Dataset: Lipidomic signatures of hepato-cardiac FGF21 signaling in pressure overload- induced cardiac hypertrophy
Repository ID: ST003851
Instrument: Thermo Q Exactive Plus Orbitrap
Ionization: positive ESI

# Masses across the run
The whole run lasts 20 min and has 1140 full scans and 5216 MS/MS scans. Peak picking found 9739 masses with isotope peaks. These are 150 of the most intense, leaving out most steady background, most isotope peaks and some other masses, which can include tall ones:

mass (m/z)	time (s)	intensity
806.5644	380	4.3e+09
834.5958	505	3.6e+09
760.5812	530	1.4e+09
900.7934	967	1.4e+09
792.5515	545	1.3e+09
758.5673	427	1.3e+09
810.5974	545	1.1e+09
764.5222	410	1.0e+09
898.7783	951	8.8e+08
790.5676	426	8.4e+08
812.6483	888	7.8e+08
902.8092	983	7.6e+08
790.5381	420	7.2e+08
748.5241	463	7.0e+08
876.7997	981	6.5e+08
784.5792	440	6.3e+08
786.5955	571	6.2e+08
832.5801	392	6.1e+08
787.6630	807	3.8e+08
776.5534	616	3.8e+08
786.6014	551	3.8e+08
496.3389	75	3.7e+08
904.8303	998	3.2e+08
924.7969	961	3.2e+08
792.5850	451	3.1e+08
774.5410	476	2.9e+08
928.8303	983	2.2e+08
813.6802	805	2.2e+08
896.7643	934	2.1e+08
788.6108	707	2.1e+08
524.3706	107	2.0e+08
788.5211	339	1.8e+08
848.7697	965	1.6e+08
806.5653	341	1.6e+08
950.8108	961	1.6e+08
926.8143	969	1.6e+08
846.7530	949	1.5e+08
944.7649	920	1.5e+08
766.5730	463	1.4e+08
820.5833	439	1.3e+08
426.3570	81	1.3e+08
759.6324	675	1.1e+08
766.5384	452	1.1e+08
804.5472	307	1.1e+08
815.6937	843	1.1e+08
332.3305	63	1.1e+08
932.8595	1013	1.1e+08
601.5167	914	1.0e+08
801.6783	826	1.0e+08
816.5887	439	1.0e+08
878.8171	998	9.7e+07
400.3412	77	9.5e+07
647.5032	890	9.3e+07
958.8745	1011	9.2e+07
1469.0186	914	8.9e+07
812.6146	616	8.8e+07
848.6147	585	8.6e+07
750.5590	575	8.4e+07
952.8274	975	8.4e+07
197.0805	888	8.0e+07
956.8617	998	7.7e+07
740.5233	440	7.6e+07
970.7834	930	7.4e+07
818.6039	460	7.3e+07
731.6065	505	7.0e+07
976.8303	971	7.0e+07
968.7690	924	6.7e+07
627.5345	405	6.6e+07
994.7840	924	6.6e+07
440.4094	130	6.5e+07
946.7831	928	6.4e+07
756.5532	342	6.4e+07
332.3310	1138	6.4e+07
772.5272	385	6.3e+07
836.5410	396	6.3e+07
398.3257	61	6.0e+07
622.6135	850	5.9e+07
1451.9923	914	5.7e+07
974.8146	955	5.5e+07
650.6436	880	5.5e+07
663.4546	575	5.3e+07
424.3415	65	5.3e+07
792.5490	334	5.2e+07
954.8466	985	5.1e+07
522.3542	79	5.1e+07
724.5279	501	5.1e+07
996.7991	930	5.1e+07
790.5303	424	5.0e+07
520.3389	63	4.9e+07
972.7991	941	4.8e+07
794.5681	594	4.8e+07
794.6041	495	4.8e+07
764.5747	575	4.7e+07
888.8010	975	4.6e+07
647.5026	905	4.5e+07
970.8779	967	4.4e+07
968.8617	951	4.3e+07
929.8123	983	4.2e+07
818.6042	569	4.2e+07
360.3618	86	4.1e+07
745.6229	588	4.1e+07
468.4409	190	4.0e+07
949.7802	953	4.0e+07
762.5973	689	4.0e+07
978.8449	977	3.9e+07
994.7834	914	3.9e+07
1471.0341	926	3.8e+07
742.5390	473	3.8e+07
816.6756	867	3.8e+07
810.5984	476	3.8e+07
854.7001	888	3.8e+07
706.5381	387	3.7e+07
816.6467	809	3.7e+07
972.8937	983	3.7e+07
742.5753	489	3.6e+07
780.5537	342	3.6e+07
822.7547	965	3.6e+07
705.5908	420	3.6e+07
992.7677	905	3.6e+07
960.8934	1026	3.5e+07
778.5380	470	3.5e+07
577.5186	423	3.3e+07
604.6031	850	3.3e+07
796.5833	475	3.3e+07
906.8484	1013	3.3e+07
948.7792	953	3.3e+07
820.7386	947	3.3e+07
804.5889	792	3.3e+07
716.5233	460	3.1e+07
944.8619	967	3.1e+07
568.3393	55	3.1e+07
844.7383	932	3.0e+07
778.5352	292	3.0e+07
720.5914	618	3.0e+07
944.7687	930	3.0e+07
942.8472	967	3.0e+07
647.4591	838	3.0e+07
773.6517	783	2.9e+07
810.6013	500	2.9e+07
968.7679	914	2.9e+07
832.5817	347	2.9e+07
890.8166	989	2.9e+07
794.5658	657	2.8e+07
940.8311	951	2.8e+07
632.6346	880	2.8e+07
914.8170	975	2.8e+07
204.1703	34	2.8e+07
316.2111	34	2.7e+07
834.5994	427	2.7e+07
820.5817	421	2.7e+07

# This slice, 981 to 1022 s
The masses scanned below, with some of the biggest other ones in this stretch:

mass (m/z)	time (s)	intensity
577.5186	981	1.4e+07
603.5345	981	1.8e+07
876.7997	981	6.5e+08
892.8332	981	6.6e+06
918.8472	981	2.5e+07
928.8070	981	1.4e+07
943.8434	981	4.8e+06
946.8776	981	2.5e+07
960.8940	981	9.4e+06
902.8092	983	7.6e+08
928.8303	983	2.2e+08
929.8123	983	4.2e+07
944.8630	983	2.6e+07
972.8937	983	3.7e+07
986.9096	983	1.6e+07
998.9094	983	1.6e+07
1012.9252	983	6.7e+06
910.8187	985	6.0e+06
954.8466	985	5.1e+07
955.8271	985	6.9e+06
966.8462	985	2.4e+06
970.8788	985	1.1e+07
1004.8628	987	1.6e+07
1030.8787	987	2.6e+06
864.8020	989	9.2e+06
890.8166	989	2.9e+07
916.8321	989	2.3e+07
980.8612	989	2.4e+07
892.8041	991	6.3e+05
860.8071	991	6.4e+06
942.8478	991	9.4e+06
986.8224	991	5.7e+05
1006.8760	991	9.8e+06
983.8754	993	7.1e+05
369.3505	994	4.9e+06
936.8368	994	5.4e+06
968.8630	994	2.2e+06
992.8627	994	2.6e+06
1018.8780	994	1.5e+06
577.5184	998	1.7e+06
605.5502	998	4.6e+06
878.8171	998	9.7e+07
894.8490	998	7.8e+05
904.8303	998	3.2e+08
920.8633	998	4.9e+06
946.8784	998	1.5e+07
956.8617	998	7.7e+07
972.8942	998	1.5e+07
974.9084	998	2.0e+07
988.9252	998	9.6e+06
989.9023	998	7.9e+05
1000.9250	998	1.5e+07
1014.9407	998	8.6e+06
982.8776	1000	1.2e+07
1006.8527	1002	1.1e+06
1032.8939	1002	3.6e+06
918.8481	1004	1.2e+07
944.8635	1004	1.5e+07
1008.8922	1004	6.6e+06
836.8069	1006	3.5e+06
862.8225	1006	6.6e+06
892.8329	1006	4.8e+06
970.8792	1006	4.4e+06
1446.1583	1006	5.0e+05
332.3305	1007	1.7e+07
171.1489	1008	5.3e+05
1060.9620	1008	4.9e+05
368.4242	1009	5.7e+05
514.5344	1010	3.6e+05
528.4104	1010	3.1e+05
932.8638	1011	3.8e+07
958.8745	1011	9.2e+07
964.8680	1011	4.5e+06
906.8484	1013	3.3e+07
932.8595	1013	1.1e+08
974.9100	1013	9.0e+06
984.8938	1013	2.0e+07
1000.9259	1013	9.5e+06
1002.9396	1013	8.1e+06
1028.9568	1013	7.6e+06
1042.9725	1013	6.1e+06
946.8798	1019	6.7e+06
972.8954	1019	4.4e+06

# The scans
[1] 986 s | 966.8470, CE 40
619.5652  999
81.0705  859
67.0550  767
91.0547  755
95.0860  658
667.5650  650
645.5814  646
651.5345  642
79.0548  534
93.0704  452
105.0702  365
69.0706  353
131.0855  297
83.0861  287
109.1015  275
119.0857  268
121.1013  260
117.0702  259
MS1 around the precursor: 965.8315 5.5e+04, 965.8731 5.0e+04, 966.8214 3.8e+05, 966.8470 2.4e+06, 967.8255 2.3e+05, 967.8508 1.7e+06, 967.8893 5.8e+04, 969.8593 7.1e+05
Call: Ion C62H112NO6+, likely [M+NH4]+ of C62H108O6; structure open. Likely class: Glycerolipids.
Peak formulas, by exact mass: 67.0550: C5H7+; 69.0706: C5H9+; 79.0548: C6H7+; 81.0705: C6H9+; 83.0861: C6H11+; 91.0547: C7H7+; 93.0704: C7H9+; 95.0860: C7H11+; 105.0702: C8H9+; 109.1015: C8H13+; 117.0702: C9H9+; 119.0857: C9H11+; 121.1013: C9H13+; 131.0855: C10H11+; 619.5652: C40H75O4+; 645.5814: C42H77O4+; 651.5345: C43H71O4+; 667.5650: C44H75O4+

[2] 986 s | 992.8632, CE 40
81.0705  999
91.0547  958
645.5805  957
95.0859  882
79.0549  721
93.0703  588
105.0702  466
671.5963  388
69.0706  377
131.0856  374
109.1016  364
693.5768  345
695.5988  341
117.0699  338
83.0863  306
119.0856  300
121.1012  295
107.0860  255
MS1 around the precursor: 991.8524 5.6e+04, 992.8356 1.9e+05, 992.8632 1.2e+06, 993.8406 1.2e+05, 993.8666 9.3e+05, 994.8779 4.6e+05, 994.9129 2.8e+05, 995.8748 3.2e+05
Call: Composition C64H114NO6+; not identified further. Likely class: Glycerolipids.
Peak formulas, by exact mass: 69.0706: C5H9+; 79.0549: C6H7+; 81.0705: C6H9+; 83.0863: C6H11+; 91.0547: C7H7+; 93.0703: C7H9+; 95.0859: C7H11+; 105.0702: C8H9+; 107.0860: C8H11+; 109.1016: C8H13+; 117.0699: C9H9+; 119.0856: C9H11+; 121.1012: C9H13+; 131.0856: C10H11+; 645.5805: C42H77O4+; 671.5963: C44H79O4+; 695.5988: C46H79O4+

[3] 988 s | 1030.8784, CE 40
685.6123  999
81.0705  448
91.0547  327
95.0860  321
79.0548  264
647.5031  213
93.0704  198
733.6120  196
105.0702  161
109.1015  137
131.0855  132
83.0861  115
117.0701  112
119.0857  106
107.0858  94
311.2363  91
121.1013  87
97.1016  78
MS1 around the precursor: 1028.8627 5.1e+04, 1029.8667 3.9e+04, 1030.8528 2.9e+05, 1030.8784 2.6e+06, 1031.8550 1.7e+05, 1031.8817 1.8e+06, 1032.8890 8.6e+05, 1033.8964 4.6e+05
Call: Best ion formula, uncertain: C67H116NO6+.
Peak formulas, by exact mass: 79.0548: C6H7+; 81.0705: C6H9+; 83.0861: C6H11+; 91.0547: C7H7+; 93.0704: C7H9+; 95.0860: C7H11+; 97.1016: C7H13+; 105.0702: C8H9+; 107.0858: C8H11+; 109.1015: C8H13+; 117.0701: C9H9+; 119.0857: C9H11+; 121.1013: C9H13+; 131.0855: C10H11+; 311.2363: C22H31O+; 647.5031: C43H67O4+; 685.6123: C45H81O4+; 733.6120: C49H81O4+

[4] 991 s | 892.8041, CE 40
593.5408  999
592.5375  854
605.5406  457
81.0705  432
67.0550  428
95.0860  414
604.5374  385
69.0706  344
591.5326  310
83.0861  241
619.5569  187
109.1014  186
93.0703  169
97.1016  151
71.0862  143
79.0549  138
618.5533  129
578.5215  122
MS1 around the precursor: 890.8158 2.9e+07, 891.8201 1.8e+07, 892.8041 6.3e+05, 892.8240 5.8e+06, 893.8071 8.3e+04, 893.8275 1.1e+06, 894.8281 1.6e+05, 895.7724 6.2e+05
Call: Fragments with one fitting formula: 109.1014 C8H13+, 97.1016 C7H13+, 95.0860 C7H11+, 93.0703 C7H9+, 83.0861 C6H11+, 81.0705 C6H9+, 79.0549 C6H7+, 71.0862 C5H11+, 69.0706 C5H9+, 67.0550 C5H7+. The spectrum may be mixed.

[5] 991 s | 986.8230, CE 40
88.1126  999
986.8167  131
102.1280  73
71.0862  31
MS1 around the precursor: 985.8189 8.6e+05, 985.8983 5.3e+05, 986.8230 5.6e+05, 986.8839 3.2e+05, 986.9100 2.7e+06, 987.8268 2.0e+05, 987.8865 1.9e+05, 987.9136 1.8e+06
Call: Fragments with one fitting formula: 102.1280 C6H16N+, 88.1126 C5H14N+. The spectrum may be mixed.

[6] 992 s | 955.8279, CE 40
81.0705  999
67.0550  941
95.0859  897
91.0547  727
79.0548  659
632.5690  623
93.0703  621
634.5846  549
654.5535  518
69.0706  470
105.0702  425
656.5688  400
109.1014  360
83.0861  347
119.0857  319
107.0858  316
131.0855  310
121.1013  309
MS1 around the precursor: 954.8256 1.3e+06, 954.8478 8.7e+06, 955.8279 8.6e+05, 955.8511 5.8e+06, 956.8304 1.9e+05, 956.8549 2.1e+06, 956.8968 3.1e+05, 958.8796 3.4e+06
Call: Fragments with one fitting formula: 131.0855 C10H11+, 121.1013 C9H13+, 119.0857 C9H11+, 109.1014 C8H13+, 107.0858 C8H11+, 105.0702 C8H9+, 95.0859 C7H11+, 93.0703 C7H9+, 91.0547 C7H7+, 83.0861 C6H11+, 81.0705 C6H9+, 79.0548 C6H7+, 69.0706 C5H9+, 67.0550 C5H7+. Often a marker: 91.0547 (benzyl or tropylium); isomers are possible. The spectrum may be mixed.

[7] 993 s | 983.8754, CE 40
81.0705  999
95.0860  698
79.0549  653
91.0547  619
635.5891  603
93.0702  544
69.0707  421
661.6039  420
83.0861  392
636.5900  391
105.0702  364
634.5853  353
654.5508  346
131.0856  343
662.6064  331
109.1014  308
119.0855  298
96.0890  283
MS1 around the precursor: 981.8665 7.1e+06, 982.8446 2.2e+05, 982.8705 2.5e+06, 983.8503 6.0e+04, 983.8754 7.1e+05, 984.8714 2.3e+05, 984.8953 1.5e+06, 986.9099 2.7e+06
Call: Composition C62H115N2O6+; not identified further. Another ion of the same compound would help confirm this.
Peak formulas, by exact mass: 69.0707: C5H9+; 79.0549: C6H7+; 81.0705: C6H9+; 83.0861: C6H11+; 91.0547: C7H7+; 93.0702: C7H9+; 95.0860: C7H11+; 105.0702: C8H9+; 109.1014: C8H13+; 119.0855: C9H11+; 131.0856: C10H11+; 634.5853: C43H74N2O+•; 635.5891: C43H75N2O+; 636.5900: C44H76O2+•; 654.5508: C42H72NO4+; 661.6039: C42H79NO4+•; 662.6064: C42H80NO4+

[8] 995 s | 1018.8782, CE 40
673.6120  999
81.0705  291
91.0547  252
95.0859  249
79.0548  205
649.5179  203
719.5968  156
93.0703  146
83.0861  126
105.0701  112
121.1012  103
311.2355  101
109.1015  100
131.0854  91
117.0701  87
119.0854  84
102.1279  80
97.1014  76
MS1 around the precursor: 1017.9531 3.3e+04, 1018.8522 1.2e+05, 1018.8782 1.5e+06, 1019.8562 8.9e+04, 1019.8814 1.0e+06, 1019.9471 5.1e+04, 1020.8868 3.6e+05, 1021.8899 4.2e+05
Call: Ion C66H116NO6+, likely [M+NH4]+ of C66H112O6; structure open. Likely class: Glycerolipids.
Peak formulas, by exact mass: 79.0548: C6H7+; 81.0705: C6H9+; 83.0861: C6H11+; 91.0547: C7H7+; 93.0703: C7H9+; 95.0859: C7H11+; 97.1014: C7H13+; 105.0701: C8H9+; 109.1015: C8H13+; 117.0701: C9H9+; 119.0854: C9H11+; 121.1012: C9H13+; 131.0854: C10H11+; 649.5179: C43H69O4+; 673.6120: C44H81O4+; 719.5968: C48H79O4+

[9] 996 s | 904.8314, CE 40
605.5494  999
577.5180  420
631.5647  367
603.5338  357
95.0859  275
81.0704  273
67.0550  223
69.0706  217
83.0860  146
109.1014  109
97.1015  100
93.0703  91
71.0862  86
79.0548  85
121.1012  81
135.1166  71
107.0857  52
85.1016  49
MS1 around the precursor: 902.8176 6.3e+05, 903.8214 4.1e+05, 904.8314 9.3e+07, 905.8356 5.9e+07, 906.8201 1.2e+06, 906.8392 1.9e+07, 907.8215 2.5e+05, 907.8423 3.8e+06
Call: triacylglycerol; TG 54:2; C57H106O6; [M+NH4]+.
Peak formulas, by exact mass: 67.0550: C5H7+; 69.0706: C5H9+; 71.0862: C5H11+; 79.0548: C6H7+; 81.0704: C6H9+; 83.0860: C6H11+; 85.1016: C6H13+; 93.0703: C7H9+; 95.0859: C7H11+; 97.1015: C7H13+; 107.0857: C8H11+; 109.1014: C8H13+; 121.1012: C9H13+; 135.1166: C10H15+; 577.5180: C37H69O4+; 603.5338: C39H71O4+; 605.5494: C39H73O4+; 631.5647: C41H75O4+

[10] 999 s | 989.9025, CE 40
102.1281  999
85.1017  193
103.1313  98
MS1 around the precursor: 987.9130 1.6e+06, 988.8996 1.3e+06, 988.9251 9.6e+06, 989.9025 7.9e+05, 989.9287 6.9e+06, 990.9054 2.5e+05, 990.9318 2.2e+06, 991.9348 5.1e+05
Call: Fragments with one fitting formula: 102.1281 C6H16N+, 85.1017 C6H13+. The spectrum may be mixed.

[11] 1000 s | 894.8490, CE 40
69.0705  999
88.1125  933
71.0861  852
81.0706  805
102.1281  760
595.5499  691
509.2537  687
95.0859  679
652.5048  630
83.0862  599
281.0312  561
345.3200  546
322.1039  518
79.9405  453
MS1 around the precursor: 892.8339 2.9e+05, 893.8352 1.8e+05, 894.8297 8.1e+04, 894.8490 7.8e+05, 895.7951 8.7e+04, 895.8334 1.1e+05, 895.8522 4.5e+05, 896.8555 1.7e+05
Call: Composition C56H112NO6+; not identified further. Likely class: Glycerolipids.
Peak formulas, by exact mass: 69.0705: C5H9+; 71.0861: C5H11+; 81.0706: C6H9+; 83.0862: C6H11+; 95.0859: C7H11+

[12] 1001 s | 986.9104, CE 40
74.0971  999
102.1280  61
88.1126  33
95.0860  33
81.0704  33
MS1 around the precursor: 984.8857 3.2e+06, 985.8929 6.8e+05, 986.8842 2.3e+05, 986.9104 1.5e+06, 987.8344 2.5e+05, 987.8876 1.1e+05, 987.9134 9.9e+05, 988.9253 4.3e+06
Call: Composition C63H120NO6+; not identified further. Likely class: Glycerolipids.

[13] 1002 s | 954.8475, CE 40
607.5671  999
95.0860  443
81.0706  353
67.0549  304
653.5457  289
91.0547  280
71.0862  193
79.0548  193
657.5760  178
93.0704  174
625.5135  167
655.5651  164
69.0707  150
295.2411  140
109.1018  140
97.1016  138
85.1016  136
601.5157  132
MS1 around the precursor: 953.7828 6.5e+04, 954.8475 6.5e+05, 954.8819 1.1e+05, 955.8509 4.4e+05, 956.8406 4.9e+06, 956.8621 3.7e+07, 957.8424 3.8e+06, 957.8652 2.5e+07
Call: Ion C61H112NO6+, likely [M+NH4]+ of C61H108O6; structure open. Likely class: Glycerolipids.
Peak formulas, by exact mass: 67.0549: C5H7+; 69.0707: C5H9+; 71.0862: C5H11+; 79.0548: C6H7+; 81.0706: C6H9+; 85.1016: C6H13+; 91.0547: C7H7+; 93.0704: C7H9+; 95.0860: C7H11+; 97.1016: C7H13+; 109.1018: C8H13+; 607.5671: C39H75O4+; 655.5651: C43H75O4+

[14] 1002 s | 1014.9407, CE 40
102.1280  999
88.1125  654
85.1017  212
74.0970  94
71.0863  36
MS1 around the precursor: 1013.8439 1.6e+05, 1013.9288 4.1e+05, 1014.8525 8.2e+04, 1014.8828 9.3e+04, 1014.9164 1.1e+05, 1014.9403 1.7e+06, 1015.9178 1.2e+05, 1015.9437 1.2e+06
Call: Composition C65H124NO6+; not identified further. Likely class: Glycerolipids.
Peak formulas, by exact mass: 85.1017: C6H13+

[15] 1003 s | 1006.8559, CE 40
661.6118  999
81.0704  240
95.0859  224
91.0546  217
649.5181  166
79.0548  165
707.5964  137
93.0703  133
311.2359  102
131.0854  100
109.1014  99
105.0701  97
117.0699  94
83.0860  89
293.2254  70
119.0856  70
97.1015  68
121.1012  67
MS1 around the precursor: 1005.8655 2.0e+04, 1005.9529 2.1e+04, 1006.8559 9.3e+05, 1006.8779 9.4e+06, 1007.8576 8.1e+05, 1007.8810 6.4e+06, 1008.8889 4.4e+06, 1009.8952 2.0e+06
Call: Fragments with one fitting formula: 131.0854 C10H11+, 121.1012 C9H13+, 119.0856 C9H11+, 117.0699 C9H9+, 109.1014 C8H13+, 105.0701 C8H9+, 97.1015 C7H13+, 95.0859 C7H11+, 93.0703 C7H9+, 91.0546 C7H7+, 83.0860 C6H11+, 81.0704 C6H9+, 79.0548 C6H7+. Often a marker: 91.0546 (benzyl or tropylium); isomers are possible. The spectrum may be mixed.

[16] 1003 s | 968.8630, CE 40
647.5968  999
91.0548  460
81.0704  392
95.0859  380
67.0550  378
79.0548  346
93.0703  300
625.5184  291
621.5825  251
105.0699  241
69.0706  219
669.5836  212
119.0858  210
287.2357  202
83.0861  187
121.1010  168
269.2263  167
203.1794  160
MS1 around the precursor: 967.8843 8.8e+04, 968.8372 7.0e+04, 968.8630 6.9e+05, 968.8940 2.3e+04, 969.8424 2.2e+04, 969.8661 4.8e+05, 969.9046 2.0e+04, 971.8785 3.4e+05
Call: Ion C62H114NO6+, likely [M+NH4]+ of C62H110O6; structure open. Likely class: Glycerolipids.
Peak formulas, by exact mass: 67.0550: C5H7+; 69.0706: C5H9+; 79.0548: C6H7+; 81.0704: C6H9+; 83.0861: C6H11+; 91.0548: C7H7+; 93.0703: C7H9+; 95.0859: C7H11+; 105.0699: C8H9+; 119.0858: C9H11+; 121.1010: C9H13+; 203.1794: C15H23+; 269.2263: C20H29+; 621.5825: C40H77O4+; 625.5184: C41H69O4+; 647.5968: C42H79O4+; 669.5836: C44H77O4+

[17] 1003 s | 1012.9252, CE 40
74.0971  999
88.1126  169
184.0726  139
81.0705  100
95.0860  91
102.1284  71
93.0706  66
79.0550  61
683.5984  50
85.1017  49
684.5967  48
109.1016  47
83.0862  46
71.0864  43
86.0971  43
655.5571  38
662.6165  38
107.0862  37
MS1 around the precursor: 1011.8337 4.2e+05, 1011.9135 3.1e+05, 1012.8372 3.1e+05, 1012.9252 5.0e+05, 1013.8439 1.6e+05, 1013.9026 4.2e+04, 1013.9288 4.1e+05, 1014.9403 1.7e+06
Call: Composition C65H122NO6+; not identified further. Likely class: Glycerolipids.
Peak formulas, by exact mass: 71.0864: C5H11+; 79.0550: C6H7+; 81.0705: C6H9+; 83.0862: C6H11+; 85.1017: C6H13+; 93.0706: C7H9+; 95.0860: C7H11+; 109.1016: C8H13+; 683.5984: C45H79O4+; 684.5967: C44H78NO4+

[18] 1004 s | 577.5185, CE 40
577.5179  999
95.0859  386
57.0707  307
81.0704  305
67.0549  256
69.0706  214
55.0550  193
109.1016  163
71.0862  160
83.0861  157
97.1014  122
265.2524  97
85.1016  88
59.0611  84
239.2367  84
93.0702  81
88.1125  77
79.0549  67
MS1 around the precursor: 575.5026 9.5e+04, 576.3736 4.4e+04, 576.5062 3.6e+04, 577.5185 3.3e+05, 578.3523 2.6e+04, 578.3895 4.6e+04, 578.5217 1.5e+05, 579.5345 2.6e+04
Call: Composition C37H69O4+; not identified further. Likely class: Glycerolipids.
Peak formulas, by exact mass: 55.0550: C4H7+; 57.0707: C4H9+; 67.0549: C5H7+; 69.0706: C5H9+; 71.0862: C5H11+; 79.0549: C6H7+; 81.0704: C6H9+; 83.0861: C6H11+; 85.1016: C6H13+; 93.0702: C7H9+; 95.0859: C7H11+; 97.1014: C7H13+; 109.1016: C8H13+; 239.2367: C16H31O+; 265.2524: C18H33O+; 577.5179: C37H69O4+ (precursor)

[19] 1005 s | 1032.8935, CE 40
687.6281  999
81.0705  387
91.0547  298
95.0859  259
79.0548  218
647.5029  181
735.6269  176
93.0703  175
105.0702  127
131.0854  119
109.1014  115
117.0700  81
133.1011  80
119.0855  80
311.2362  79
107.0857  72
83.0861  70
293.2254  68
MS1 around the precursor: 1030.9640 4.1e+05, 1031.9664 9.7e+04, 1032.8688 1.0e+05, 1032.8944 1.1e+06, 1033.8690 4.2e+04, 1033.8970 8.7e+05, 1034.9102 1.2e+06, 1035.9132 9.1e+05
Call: Best ion formula, uncertain: C67H118NO6+.
Peak formulas, by exact mass: 79.0548: C6H7+; 81.0705: C6H9+; 83.0861: C6H11+; 91.0547: C7H7+; 93.0703: C7H9+; 95.0859: C7H11+; 105.0702: C8H9+; 107.0857: C8H11+; 109.1014: C8H13+; 117.0700: C9H9+; 119.0855: C9H11+; 131.0854: C10H11+; 133.1011: C10H13+; 311.2362: C22H31O+; 647.5029: C43H67O4+; 687.6281: C45H83O4+; 735.6269: C49H83O4+

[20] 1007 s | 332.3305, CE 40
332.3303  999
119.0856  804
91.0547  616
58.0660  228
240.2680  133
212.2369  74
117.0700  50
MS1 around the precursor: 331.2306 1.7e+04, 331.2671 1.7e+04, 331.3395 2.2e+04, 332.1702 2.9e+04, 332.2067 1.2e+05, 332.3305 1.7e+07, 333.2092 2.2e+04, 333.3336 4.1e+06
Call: Best ion formula, uncertain: C23H42N+.
Ranked candidates for C23H42N [M]+: dodecyl-[(4-ethylphenyl)methyl]-dimethylazanium, CCCCCCCCCCCC[N+](C)(C)Cc1ccc(CC)cc1 27%; Benzyl-dimethyl-tetradecylammonium, CCCCCCCCCCCCCC[N+](C)(C)Cc1ccccc1 8%; dodecyl-dimethyl-(1-phenylpropan-2-yl)azanium, CCCCCCCCCCCC[N+](C)(C)C(C)Cc1ccccc1 6%; other 59%
Peak formulas, by exact mass: 58.0660: C3H8N+; 91.0547: C7H7+; 117.0700: C9H9+; 119.0856: C9H11+; 212.2369: C14H30N+; 240.2680: C16H34N+ (C7H8 lost); 332.3303: C23H42N+ (precursor)

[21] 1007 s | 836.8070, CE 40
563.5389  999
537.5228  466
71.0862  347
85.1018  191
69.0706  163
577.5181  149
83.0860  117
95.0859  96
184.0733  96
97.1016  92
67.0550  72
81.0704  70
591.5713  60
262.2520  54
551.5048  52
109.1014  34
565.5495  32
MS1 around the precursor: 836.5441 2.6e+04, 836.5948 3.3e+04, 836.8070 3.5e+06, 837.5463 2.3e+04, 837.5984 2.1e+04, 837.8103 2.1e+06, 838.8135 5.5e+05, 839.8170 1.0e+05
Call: Ion C53H106NO5+, likely [M+NH4]+ of C53H102O5; structure open. Likely class: Glycerolipids.
Peak formulas, by exact mass: 67.0550: C5H7+; 69.0706: C5H9+; 71.0862: C5H11+; 81.0704: C6H9+; 83.0860: C6H11+; 85.1018: C6H13+; 95.0859: C7H11+; 97.1016: C7H13+; 537.5228: C35H69O3+; 551.5048: C35H67O4+; 563.5389: C37H71O3+; 591.5713: C39H75O3+

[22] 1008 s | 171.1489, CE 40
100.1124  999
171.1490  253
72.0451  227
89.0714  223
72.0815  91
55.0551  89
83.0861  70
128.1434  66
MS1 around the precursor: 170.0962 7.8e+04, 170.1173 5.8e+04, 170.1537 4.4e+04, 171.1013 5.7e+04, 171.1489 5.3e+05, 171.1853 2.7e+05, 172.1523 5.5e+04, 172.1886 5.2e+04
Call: Ion C9H19N2O+, likely [M+H]+ of C9H18N2O; structure open.
Ranked candidates for C9H18N2O [M+H]+: 3-amino-N-cyclohexylpropanamide, NCCC(=O)NC1CCCCC1 4%; 1-Cyclohexyl-3-ethylurea, CCNC(=O)NC1CCCCC1 4%; 2-amino-N-cyclohexylpropanamide, CC(N)C(=O)NC1CCCCC1 3%; other 89%
Peak formulas, by exact mass: 55.0551: C4H7+; 72.0451: C3H6NO+ (C6H13N lost); 72.0815: C4H10N+ (C5H9NO lost); 83.0861: C6H11+ (C3H8N2O lost); 89.0714: C3H9N2O+ (C6H10 lost); 100.1124: C6H14N+ (C3H5NO lost); 128.1434: C8H18N+ (HNCO lost); 171.1490: C9H19N2O+ (precursor)

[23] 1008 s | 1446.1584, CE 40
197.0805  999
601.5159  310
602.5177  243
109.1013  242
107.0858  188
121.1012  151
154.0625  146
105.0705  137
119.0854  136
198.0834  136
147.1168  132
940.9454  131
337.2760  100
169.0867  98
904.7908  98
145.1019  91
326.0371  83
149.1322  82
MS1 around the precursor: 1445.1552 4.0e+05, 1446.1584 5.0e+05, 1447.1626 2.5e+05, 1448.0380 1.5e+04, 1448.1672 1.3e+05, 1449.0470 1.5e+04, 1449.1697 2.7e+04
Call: Fragments with one fitting formula: 149.1322 C11H17+, 147.1168 C11H15+, 145.1019 C11H13+, 121.1012 C9H13+, 119.0854 C9H11+, 109.1013 C8H13+, 107.0858 C8H11+, 105.0705 C8H9+.

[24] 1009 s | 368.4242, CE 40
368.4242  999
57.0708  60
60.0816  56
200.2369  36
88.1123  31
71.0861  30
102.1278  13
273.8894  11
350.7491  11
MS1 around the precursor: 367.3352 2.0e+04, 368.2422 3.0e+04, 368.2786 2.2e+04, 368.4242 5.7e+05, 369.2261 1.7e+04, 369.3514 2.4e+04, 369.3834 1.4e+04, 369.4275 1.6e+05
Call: Composition C25H54N+; not identified further. Likely class: Organonitrogen compounds.
Peak formulas, by exact mass: 57.0708: C4H9+; 60.0816: C3H10N+; 71.0861: C5H11+; 88.1123: C5H14N+; 102.1278: C6H16N+; 200.2369: C13H30N+; 368.4242: C25H54N+ (precursor)

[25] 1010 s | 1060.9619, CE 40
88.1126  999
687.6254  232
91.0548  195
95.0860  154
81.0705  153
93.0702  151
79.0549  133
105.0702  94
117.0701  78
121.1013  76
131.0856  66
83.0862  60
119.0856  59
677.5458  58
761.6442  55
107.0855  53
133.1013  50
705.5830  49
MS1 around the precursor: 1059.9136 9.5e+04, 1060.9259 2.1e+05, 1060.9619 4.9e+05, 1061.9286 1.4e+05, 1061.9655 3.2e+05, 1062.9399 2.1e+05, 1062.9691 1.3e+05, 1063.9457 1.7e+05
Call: Fragments with one fitting formula: 133.1013 C10H13+, 131.0856 C10H11+, 121.1013 C9H13+, 119.0856 C9H11+, 117.0701 C9H9+, 107.0855 C8H11+, 105.0702 C8H9+, 95.0860 C7H11+, 93.0702 C7H9+, 91.0548 C7H7+, 88.1126 C5H14N+, 83.0862 C6H11+, 81.0705 C6H9+, 79.0549 C6H7+. Often a marker: 91.0548 (benzyl or tropylium); isomers are possible.

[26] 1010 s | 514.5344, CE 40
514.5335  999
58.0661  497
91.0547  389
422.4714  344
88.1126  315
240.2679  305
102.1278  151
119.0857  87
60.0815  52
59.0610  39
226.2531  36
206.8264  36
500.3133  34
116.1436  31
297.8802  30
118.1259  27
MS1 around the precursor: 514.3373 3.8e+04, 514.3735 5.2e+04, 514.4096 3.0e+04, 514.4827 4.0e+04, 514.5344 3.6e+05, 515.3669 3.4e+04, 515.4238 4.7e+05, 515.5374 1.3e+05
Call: Ion C36H68N+, likely [M]+ of C36H68N; structure open.
Peak formulas, by exact mass: 58.0661: C3H8N+; 60.0815: C3H10N+; 88.1126: C5H14N+; 91.0547: C7H7+; 102.1278: C6H16N+; 116.1436: C7H18N+; 119.0857: C9H11+; 226.2531: C15H32N+; 422.4714: C29H60N+ (C7H8 lost); 514.5335: C36H68N+ (precursor)

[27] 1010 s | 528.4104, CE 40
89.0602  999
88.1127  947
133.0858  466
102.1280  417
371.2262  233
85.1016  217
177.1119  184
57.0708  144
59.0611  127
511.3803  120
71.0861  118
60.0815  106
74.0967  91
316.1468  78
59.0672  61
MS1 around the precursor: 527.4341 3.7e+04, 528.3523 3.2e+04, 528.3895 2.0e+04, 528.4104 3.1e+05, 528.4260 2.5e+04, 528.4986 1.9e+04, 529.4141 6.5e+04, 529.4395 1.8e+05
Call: Composition C26H58NO9+; not identified further. Likely class: Organooxygen compounds.
Peak formulas, by exact mass: 57.0708: C4H9+; 71.0861: C5H11+; 85.1016: C6H13+; 89.0602: C4H9O2+; 133.0858: C6H13O3+; 177.1119: C8H17O4+

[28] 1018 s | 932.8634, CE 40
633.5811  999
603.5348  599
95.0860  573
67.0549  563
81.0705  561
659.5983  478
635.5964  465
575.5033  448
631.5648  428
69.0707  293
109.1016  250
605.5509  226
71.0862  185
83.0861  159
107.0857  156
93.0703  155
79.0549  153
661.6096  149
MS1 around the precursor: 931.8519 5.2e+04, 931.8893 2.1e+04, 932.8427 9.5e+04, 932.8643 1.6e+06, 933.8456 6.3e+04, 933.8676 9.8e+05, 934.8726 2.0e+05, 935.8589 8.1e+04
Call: triacylglycerol; TG 56:2; C59H110O6; [M+NH4]+. Sum composition; the individual chains are not resolved.
Peak formulas, by exact mass: 67.0549: C5H7+; 69.0707: C5H9+; 71.0862: C5H11+; 79.0549: C6H7+; 81.0705: C6H9+; 83.0861: C6H11+; 93.0703: C7H9+; 95.0860: C7H11+; 107.0857: C8H11+; 109.1016: C8H13+; 575.5033: C37H67O4+; 603.5348: C39H71O4+; 605.5509: C39H73O4+; 631.5648: C41H75O4+; 633.5811: C41H77O4+; 635.5964: C41H79O4+; 659.5983: C43H79O4+

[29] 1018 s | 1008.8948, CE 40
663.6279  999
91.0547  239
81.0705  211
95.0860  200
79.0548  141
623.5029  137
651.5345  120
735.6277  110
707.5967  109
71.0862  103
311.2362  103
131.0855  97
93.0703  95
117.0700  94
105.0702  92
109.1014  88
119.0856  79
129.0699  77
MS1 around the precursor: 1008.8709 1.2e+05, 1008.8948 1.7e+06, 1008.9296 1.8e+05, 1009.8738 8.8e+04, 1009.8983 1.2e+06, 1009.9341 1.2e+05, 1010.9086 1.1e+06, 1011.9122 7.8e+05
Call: triacylglycerol; TG 62:6; C65H114O6; [M+NH4]+. Sum composition; the individual chains are not resolved.
Peak formulas, by exact mass: 71.0862: C5H11+; 79.0548: C6H7+; 81.0705: C6H9+; 91.0547: C7H7+; 93.0703: C7H9+; 95.0860: C7H11+; 105.0702: C8H9+; 109.1014: C8H13+; 117.0700: C9H9+; 119.0856: C9H11+; 129.0699: C10H9+; 131.0855: C10H11+; 311.2362: C22H31O+; 623.5029: C41H67O4+; 651.5345: C43H71O4+; 663.6279: C43H83O4+; 707.5967: C47H79O4+; 735.6277: C49H83O4+

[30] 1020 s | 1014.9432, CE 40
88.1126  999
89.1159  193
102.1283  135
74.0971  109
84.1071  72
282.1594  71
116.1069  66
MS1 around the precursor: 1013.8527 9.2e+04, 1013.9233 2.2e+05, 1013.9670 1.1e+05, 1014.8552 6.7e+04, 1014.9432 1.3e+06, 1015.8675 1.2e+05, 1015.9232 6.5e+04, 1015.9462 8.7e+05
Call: Composition C65H124NO6+; not identified further.

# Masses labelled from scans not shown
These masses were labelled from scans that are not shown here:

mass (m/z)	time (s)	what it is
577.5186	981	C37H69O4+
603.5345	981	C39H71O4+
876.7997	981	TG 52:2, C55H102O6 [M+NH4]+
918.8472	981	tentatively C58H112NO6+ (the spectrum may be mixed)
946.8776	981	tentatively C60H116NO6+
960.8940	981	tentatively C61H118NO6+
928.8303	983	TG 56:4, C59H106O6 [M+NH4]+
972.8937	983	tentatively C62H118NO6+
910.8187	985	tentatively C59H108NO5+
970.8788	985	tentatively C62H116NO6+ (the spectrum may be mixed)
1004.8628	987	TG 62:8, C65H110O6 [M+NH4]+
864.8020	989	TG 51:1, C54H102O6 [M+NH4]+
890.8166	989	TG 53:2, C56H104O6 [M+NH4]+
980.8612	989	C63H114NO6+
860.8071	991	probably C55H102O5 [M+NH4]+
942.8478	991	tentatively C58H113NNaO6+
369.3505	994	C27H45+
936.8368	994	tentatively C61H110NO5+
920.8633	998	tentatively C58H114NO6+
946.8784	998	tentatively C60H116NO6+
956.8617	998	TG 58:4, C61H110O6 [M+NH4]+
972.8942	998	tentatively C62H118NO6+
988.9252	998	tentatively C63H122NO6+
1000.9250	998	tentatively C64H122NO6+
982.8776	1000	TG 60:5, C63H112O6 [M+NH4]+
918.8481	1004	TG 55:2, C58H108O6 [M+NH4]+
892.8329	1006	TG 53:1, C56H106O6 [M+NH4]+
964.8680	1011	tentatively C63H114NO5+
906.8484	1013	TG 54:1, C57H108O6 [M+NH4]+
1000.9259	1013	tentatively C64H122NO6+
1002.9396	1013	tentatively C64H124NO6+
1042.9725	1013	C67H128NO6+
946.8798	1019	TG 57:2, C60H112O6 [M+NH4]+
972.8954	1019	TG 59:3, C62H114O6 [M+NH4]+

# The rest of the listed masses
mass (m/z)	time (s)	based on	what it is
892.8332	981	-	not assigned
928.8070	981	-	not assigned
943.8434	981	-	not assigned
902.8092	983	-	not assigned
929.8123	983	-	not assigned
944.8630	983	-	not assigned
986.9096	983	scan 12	C63H120NO6+
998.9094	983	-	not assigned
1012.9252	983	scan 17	C65H122NO6+
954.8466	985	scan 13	probably C61H108O6 [M+NH4]+
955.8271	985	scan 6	not assigned
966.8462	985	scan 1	probably C62H108O6 [M+NH4]+
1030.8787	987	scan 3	tentatively C67H116NO6+
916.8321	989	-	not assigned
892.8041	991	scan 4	not assigned
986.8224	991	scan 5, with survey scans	probably an isotope peak of 985.8177
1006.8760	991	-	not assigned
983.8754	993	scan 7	probably C62H115N2O6+
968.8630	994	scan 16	probably C62H110O6 [M+NH4]+
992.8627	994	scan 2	C64H114NO6+
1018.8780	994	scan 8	probably C66H112O6 [M+NH4]+
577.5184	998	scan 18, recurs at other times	C37H69O4+ (perhaps background, or a peak's tail)
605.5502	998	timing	probably an in-source fragment of the molecule that gives 904.8303 (TG 54:2)
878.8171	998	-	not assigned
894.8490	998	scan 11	C56H112NO6+
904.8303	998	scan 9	TG 54:2, C57H106O6 [M+NH4]+
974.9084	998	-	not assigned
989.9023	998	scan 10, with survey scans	probably an isotope peak of 988.8987
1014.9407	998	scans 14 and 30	C65H124NO6+
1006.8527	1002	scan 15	not assigned
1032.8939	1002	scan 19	tentatively C67H118NO6+
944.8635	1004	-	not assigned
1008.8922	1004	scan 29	TG 62:6, C65H114O6 [M+NH4]+
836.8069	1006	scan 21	probably C53H102O5 [M+NH4]+
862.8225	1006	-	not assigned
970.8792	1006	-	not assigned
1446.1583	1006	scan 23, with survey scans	probably an isotope peak of 1445.1545
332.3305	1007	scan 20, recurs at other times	tentatively C23H42N+ (perhaps background, or a peak's tail)
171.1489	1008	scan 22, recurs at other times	probably C9H18N2O [M+H]+ (perhaps background, or a peak's tail)
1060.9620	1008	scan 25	not assigned
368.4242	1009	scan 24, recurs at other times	C25H54N+ (perhaps background, or a peak's tail)
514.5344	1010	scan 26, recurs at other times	probably C36H68N [M]+ (perhaps background, or a peak's tail)
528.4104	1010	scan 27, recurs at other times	C26H58NO9+ (perhaps background, or a peak's tail)
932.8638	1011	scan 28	TG 56:2, C59H110O6 [M+NH4]+
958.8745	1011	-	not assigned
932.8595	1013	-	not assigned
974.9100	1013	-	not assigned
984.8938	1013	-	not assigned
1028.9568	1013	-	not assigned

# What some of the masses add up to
- At 998 s, 2 masses probably come from one molecule, TG 54:2 (C57H106O6): 904.8303 [M+NH4]+ and 605.5502 fragment.